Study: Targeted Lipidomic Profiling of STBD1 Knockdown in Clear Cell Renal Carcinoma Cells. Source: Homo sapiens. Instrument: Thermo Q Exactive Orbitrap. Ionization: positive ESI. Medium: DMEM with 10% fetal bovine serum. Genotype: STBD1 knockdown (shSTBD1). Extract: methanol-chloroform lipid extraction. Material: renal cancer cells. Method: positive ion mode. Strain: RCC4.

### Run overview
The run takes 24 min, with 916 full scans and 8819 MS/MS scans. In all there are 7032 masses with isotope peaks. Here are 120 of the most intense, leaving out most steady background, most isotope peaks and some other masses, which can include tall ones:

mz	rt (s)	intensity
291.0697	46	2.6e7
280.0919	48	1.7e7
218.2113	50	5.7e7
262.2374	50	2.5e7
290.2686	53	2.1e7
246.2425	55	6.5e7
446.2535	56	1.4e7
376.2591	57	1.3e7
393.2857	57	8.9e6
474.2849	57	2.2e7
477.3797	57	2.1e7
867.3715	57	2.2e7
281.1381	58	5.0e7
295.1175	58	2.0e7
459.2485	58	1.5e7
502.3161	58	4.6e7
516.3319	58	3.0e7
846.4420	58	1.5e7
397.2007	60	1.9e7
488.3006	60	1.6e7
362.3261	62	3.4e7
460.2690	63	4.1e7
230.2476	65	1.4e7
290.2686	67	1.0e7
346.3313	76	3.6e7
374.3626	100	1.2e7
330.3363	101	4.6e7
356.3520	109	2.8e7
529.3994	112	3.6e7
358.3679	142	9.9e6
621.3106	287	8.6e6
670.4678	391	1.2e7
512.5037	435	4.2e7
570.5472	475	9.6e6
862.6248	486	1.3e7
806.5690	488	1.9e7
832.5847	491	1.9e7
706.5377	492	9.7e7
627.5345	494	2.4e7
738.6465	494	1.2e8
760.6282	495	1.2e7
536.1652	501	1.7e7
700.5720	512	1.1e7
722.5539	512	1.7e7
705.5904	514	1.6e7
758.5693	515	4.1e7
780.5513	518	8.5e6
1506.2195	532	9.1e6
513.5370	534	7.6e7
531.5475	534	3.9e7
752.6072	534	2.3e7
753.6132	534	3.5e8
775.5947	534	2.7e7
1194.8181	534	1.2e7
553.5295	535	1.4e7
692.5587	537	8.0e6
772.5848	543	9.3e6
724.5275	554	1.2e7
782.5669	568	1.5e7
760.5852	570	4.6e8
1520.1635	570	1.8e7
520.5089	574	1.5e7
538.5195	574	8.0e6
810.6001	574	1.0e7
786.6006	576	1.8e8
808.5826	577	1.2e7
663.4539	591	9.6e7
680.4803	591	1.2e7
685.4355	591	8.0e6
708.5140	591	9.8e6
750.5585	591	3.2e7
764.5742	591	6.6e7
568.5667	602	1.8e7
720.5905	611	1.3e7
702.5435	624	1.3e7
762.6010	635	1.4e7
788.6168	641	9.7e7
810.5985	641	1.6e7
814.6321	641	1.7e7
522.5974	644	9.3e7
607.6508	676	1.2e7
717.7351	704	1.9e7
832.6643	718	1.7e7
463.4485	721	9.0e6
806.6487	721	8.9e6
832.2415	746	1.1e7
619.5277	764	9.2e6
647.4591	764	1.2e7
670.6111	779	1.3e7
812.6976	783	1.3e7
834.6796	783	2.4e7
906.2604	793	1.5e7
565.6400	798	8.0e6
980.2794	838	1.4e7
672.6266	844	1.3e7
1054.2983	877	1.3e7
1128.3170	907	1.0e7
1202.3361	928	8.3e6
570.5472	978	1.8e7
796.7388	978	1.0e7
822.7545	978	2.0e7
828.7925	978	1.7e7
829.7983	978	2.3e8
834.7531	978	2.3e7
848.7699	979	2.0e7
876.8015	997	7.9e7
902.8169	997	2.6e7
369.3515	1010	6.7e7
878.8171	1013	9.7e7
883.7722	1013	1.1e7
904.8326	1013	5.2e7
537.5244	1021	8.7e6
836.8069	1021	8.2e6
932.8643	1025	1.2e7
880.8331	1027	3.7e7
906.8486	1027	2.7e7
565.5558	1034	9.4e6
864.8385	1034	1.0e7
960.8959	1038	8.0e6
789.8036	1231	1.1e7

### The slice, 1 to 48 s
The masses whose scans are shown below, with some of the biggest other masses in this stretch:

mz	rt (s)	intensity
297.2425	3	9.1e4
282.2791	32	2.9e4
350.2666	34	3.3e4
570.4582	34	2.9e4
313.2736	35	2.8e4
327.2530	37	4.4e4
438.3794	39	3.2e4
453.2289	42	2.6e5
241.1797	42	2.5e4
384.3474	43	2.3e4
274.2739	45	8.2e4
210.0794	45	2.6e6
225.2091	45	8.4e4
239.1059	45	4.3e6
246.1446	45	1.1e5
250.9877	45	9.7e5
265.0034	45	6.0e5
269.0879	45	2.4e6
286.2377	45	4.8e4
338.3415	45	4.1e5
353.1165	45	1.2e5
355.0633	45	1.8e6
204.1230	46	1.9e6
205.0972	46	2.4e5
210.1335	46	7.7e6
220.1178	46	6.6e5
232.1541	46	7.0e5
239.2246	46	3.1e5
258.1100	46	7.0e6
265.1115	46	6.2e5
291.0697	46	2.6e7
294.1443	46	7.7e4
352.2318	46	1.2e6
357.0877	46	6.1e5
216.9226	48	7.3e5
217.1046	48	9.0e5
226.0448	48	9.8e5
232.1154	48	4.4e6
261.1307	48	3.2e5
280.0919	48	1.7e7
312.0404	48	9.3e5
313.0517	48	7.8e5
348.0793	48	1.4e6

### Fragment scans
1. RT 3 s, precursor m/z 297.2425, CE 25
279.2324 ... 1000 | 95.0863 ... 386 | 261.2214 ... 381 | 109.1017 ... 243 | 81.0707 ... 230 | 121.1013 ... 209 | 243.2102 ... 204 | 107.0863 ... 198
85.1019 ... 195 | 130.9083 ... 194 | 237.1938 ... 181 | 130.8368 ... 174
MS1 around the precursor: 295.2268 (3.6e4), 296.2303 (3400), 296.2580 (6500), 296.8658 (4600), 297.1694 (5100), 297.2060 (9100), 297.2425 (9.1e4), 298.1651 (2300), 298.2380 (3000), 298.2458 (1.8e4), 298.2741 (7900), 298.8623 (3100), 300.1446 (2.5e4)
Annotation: Composition C18H33O3+; not identified further.
Fragment ions:
  m/z 279.2324 C18H31O2+ (loss of H2O)
  m/z 121.1013 C9H13+
  m/z 109.1017 C8H13+
  m/z 107.0863 C8H11+
  m/z 95.0863 C7H11+
  m/z 85.1019 C6H13+
  m/z 81.0707 C6H9+

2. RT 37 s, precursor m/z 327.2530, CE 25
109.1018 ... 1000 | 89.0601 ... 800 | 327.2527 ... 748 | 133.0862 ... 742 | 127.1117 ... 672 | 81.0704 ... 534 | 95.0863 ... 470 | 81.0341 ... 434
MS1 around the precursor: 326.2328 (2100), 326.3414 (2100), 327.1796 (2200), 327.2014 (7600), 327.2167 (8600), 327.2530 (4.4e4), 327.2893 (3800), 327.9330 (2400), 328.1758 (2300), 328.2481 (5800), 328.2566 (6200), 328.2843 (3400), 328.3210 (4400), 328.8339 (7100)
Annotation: Composition C19H35O4+; not identified further.
Fragment ions:
  m/z 327.2527 precursor
  m/z 127.1117 C8H15O+
  m/z 109.1018 C8H13+
  m/z 95.0863 C7H11+
  m/z 81.0704 C6H9+
  m/z 81.0341 C5H5O+

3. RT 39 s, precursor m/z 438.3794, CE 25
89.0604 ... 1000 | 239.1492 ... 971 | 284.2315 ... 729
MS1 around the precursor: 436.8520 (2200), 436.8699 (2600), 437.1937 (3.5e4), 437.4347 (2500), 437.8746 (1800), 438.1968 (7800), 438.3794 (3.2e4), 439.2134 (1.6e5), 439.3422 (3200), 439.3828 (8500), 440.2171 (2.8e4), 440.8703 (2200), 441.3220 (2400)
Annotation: C23H52NO6+; most likely C23H48O6 as [M+NH4]+. No structure assigned. This scan alone may not settle the call.
Fragment ions:
  m/z 239.1492 C10H23O6+
Candidates for C23H48O6 [M+NH4]+, with the chance of each:
  2-[2-[2-[2-(2-tridecoxyethoxy)ethoxy]ethoxy]ethoxy]ethanol, CCCCCCCCCCCCCOCCOCCOCCOCCOCCO: 0.34
  something else: 0.66

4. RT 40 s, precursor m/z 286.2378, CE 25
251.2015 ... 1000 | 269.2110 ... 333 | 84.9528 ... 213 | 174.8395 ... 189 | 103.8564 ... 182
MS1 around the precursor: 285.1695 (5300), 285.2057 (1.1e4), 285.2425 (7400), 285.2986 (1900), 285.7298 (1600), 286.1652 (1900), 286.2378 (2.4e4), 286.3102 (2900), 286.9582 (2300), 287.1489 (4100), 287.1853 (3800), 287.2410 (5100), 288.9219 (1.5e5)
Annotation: Composition C16H32NO3+; not identified further.
Fragment ions:
  m/z 251.2015 C16H27O2+ (loss of H2O + NH3)
Candidates for C16H28O3 [M+NH4]+, with the chance of each:
  3-oxo-2-pentyl-cyclopentanehexanoic acid, CCCCCC1C(=O)CCC1CCCCCC(=O)O: 0.13
  something else: 0.87

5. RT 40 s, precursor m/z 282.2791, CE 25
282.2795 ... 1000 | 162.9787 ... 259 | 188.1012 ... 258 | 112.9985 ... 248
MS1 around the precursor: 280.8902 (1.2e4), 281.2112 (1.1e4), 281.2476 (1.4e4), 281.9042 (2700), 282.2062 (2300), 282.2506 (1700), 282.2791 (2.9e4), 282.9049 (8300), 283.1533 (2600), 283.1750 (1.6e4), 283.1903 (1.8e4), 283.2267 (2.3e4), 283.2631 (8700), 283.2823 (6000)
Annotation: Tentative composition C18H36NO+.

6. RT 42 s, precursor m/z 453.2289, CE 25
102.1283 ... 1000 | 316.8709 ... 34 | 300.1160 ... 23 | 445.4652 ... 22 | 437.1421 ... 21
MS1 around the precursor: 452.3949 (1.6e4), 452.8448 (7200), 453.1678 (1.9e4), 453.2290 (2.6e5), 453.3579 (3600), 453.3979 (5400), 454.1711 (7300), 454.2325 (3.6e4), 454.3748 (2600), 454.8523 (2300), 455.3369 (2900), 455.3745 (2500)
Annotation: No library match. Candidate ion formulas, none certain: C28H29N4O2+ 0.35. Fragments with one fitting formula: 102.1283 C6H16N+.

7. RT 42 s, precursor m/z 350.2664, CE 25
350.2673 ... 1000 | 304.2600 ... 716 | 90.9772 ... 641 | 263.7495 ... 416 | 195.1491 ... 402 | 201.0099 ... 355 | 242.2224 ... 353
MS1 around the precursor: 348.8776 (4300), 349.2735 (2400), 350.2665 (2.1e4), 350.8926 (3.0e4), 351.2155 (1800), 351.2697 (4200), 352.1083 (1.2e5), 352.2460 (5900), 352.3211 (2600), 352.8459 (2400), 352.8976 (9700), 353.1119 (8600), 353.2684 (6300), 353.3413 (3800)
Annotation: Tentative composition C19H37NNaO3+. This scan alone may not settle the call.

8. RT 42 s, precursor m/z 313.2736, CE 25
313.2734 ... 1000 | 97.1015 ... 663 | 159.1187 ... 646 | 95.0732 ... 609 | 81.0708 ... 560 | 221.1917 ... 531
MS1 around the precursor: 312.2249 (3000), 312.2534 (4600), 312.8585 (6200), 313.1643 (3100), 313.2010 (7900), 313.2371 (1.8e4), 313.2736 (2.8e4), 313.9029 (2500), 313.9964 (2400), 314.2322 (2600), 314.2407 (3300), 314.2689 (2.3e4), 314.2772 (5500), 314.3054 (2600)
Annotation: Tentatively the lipid FA 18:1;O methyl ester (C19H36O3, [M+H]+). The spectrum may be mixed.

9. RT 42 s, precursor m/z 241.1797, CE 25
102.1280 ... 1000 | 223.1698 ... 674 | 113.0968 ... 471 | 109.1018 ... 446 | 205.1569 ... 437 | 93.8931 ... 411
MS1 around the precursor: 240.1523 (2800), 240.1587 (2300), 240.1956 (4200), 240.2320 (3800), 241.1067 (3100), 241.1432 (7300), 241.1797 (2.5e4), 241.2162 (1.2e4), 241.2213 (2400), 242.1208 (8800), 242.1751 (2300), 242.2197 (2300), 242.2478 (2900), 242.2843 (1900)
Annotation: Composition C14H25O3+; not identified further. This scan alone may not settle the call.

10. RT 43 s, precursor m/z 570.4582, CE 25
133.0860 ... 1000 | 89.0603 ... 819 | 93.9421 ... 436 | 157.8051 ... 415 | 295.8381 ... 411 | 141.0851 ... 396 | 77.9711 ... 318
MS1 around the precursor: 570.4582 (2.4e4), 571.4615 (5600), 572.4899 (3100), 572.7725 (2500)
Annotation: Tentative composition C29H64NO9+. Some main peaks are unassigned, so the spectrum may be mixed.

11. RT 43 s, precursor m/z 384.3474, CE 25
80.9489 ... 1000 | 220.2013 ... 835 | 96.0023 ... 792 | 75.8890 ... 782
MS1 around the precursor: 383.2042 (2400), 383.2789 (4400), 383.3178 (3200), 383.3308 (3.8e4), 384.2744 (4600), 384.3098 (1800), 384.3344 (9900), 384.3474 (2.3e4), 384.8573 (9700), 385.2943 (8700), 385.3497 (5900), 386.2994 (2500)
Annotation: Tentative composition C23H46NO3+.

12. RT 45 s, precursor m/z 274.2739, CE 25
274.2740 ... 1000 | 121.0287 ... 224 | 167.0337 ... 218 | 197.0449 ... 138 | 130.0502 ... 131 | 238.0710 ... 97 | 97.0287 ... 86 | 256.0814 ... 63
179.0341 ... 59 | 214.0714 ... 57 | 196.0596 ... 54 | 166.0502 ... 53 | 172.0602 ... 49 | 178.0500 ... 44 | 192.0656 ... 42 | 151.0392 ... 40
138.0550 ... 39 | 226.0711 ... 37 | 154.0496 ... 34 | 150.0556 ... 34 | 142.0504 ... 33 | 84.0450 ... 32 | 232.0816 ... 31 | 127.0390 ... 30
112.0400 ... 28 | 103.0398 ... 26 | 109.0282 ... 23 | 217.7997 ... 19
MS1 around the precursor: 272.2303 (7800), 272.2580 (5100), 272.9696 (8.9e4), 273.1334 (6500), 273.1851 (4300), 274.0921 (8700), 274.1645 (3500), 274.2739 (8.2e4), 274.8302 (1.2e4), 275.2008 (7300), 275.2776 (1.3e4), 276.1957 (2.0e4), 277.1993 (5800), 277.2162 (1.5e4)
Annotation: Tentative composition C16H36NO2+. This scan alone may not settle the call.

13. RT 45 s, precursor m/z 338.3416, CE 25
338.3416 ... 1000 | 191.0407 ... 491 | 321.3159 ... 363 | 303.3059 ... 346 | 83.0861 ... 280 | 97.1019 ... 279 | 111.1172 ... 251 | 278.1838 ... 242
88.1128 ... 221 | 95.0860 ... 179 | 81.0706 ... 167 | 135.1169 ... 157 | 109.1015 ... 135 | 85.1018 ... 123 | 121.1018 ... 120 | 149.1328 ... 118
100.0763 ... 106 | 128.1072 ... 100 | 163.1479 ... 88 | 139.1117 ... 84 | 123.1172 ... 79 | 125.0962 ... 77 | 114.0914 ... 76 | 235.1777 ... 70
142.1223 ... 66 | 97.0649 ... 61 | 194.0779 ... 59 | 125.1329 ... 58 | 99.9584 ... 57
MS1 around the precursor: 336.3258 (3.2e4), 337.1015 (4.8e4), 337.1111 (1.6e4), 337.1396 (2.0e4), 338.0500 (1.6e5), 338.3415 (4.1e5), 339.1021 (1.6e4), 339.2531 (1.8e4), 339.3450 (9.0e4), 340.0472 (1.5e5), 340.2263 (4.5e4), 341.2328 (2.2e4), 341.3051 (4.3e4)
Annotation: Composition C22H44NO+; not identified further. Likely class: Fatty Acyls.
Fragment ions:
  m/z 338.3416 precursor
  m/z 321.3159 C22H41O+ (loss of NH3)
  m/z 303.3059 C22H39+ (loss of H2O + NH3)
  m/z 149.1328 C11H17+
  m/z 139.1117 C9H15O+
  m/z 135.1169 C10H15+
  m/z 128.1072 C7H14NO+
  m/z 125.1329 C9H17+
  m/z 125.0962 C8H13O+
  m/z 123.1172 C9H15+
  m/z 121.1018 C9H13+
  m/z 114.0914 C6H12NO+
  m/z 111.1172 C8H15+
  m/z 109.1015 C8H13+
  m/z 100.0763 C5H10NO+
  m/z 97.1019 C7H13+
  m/z 97.0649 C6H9O+
  m/z 95.0860 C7H11+
  m/z 88.1128 C5H14N+
  m/z 85.1018 C6H13+
  m/z 83.0861 C6H11+
  m/z 81.0706 C6H9+

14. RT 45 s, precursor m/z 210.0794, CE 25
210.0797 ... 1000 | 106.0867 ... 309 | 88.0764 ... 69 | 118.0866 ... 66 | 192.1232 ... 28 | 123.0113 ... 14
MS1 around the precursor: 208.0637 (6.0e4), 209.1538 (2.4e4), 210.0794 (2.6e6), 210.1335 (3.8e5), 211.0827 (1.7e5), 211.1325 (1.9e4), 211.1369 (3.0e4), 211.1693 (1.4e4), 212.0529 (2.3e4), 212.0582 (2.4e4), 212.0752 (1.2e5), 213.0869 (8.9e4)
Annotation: Tentative composition C7H16NO4S+.
Fragment ions:
  m/z 210.0797 precursor
  m/z 123.0113 C3H7O3S+ (loss of C4H9NO)
  m/z 118.0866 C5H12NO2+ (loss of C2H4O2S)
  m/z 106.0867 C4H12NO2+
  m/z 88.0764 C4H10NO+
Candidates, with the chance of each:
  3-[bis(2-hydroxyethyl)amino]propane-1-sulfonic acid, O=S(=O)(O)CCCN(CCO)CCO as [M+H-H2O]+: 0.25
  2-[bis(2-hydroxyethyl)amino]-3-sulfanylpropanoic acid, O=C(O)C(CS)N(CCO)CCO as [M+H]+: 0.09
  something else: 0.66

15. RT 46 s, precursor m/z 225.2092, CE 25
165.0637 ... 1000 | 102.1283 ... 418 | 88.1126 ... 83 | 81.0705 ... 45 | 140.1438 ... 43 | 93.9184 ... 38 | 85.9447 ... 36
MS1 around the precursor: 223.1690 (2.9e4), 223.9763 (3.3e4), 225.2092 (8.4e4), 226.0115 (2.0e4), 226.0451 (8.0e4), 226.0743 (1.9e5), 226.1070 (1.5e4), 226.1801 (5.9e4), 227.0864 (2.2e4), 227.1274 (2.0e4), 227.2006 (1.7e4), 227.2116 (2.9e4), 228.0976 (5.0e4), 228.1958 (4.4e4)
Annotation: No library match. No confident formula. Fragments with one fitting formula: 102.1283 C6H16N+, 88.1126 C5H14N+.

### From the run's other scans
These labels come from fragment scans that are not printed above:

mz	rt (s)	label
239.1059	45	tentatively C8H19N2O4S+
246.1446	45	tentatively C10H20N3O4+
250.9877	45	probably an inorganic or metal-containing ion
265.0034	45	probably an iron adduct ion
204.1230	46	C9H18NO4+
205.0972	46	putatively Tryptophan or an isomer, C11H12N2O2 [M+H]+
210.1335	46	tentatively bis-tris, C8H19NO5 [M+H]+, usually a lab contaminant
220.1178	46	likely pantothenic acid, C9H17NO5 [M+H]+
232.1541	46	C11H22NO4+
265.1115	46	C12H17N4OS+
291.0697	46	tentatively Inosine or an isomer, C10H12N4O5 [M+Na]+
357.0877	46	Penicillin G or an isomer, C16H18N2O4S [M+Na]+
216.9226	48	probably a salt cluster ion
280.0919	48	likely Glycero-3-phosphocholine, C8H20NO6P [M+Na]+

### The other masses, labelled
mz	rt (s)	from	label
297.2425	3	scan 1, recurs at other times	C18H33O3+ (perhaps background, or a peak's tail)
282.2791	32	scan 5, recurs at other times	tentatively C18H36NO+ (perhaps background, or a peak's tail)
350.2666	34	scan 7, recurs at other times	tentatively C19H37NNaO3+ (perhaps background, or a peak's tail)
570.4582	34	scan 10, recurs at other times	tentatively C29H64NO9+ (the spectrum may be mixed) (perhaps background, or a peak's tail)
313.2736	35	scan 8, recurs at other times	tentatively FA 18:1;O methyl ester, C19H36O3 [M+H]+ (the spectrum may be mixed) (perhaps background, or a peak's tail)
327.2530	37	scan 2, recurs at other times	C19H35O4+ (perhaps background, or a peak's tail)
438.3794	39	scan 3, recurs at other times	probably C23H48O6 [M+NH4]+ (perhaps background, or a peak's tail)
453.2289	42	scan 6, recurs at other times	no label (perhaps background, or a peak's tail)
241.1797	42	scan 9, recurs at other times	probably C14H25O3+ (perhaps background, or a peak's tail)
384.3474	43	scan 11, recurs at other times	tentatively C23H46NO3+ (perhaps background, or a peak's tail)
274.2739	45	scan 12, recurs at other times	tentatively C16H36NO2+ (perhaps background, or a peak's tail)
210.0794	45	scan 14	tentatively C7H16NO4S+
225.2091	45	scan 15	no label
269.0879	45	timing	probably [M+H]+ of the molecule that gives 291.0697 (tentatively Inosine or an isomer)
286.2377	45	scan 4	C16H32NO3+
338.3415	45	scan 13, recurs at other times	C22H44NO+ (perhaps background, or a peak's tail)
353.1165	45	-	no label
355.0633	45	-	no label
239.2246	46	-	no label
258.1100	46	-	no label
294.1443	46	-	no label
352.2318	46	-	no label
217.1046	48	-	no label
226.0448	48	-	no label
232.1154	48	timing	probably [M+Na]+ of the molecule that gives 210.1335 (tentatively bis-tris), usually a lab contaminant
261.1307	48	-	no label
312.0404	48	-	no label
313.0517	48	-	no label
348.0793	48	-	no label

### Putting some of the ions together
- At 46 s, 2 masses probably come from one molecule, tentatively Inosine or an isomer (C10H12N4O5): 291.0697 [M+Na]+ and 269.0879 [M+H]+.
- At 46 s, 2 masses probably come from one molecule, tentatively bis-tris (C8H19NO5), usually a lab contaminant: 210.1335 [M+H]+ and 232.1154 [M+Na]+.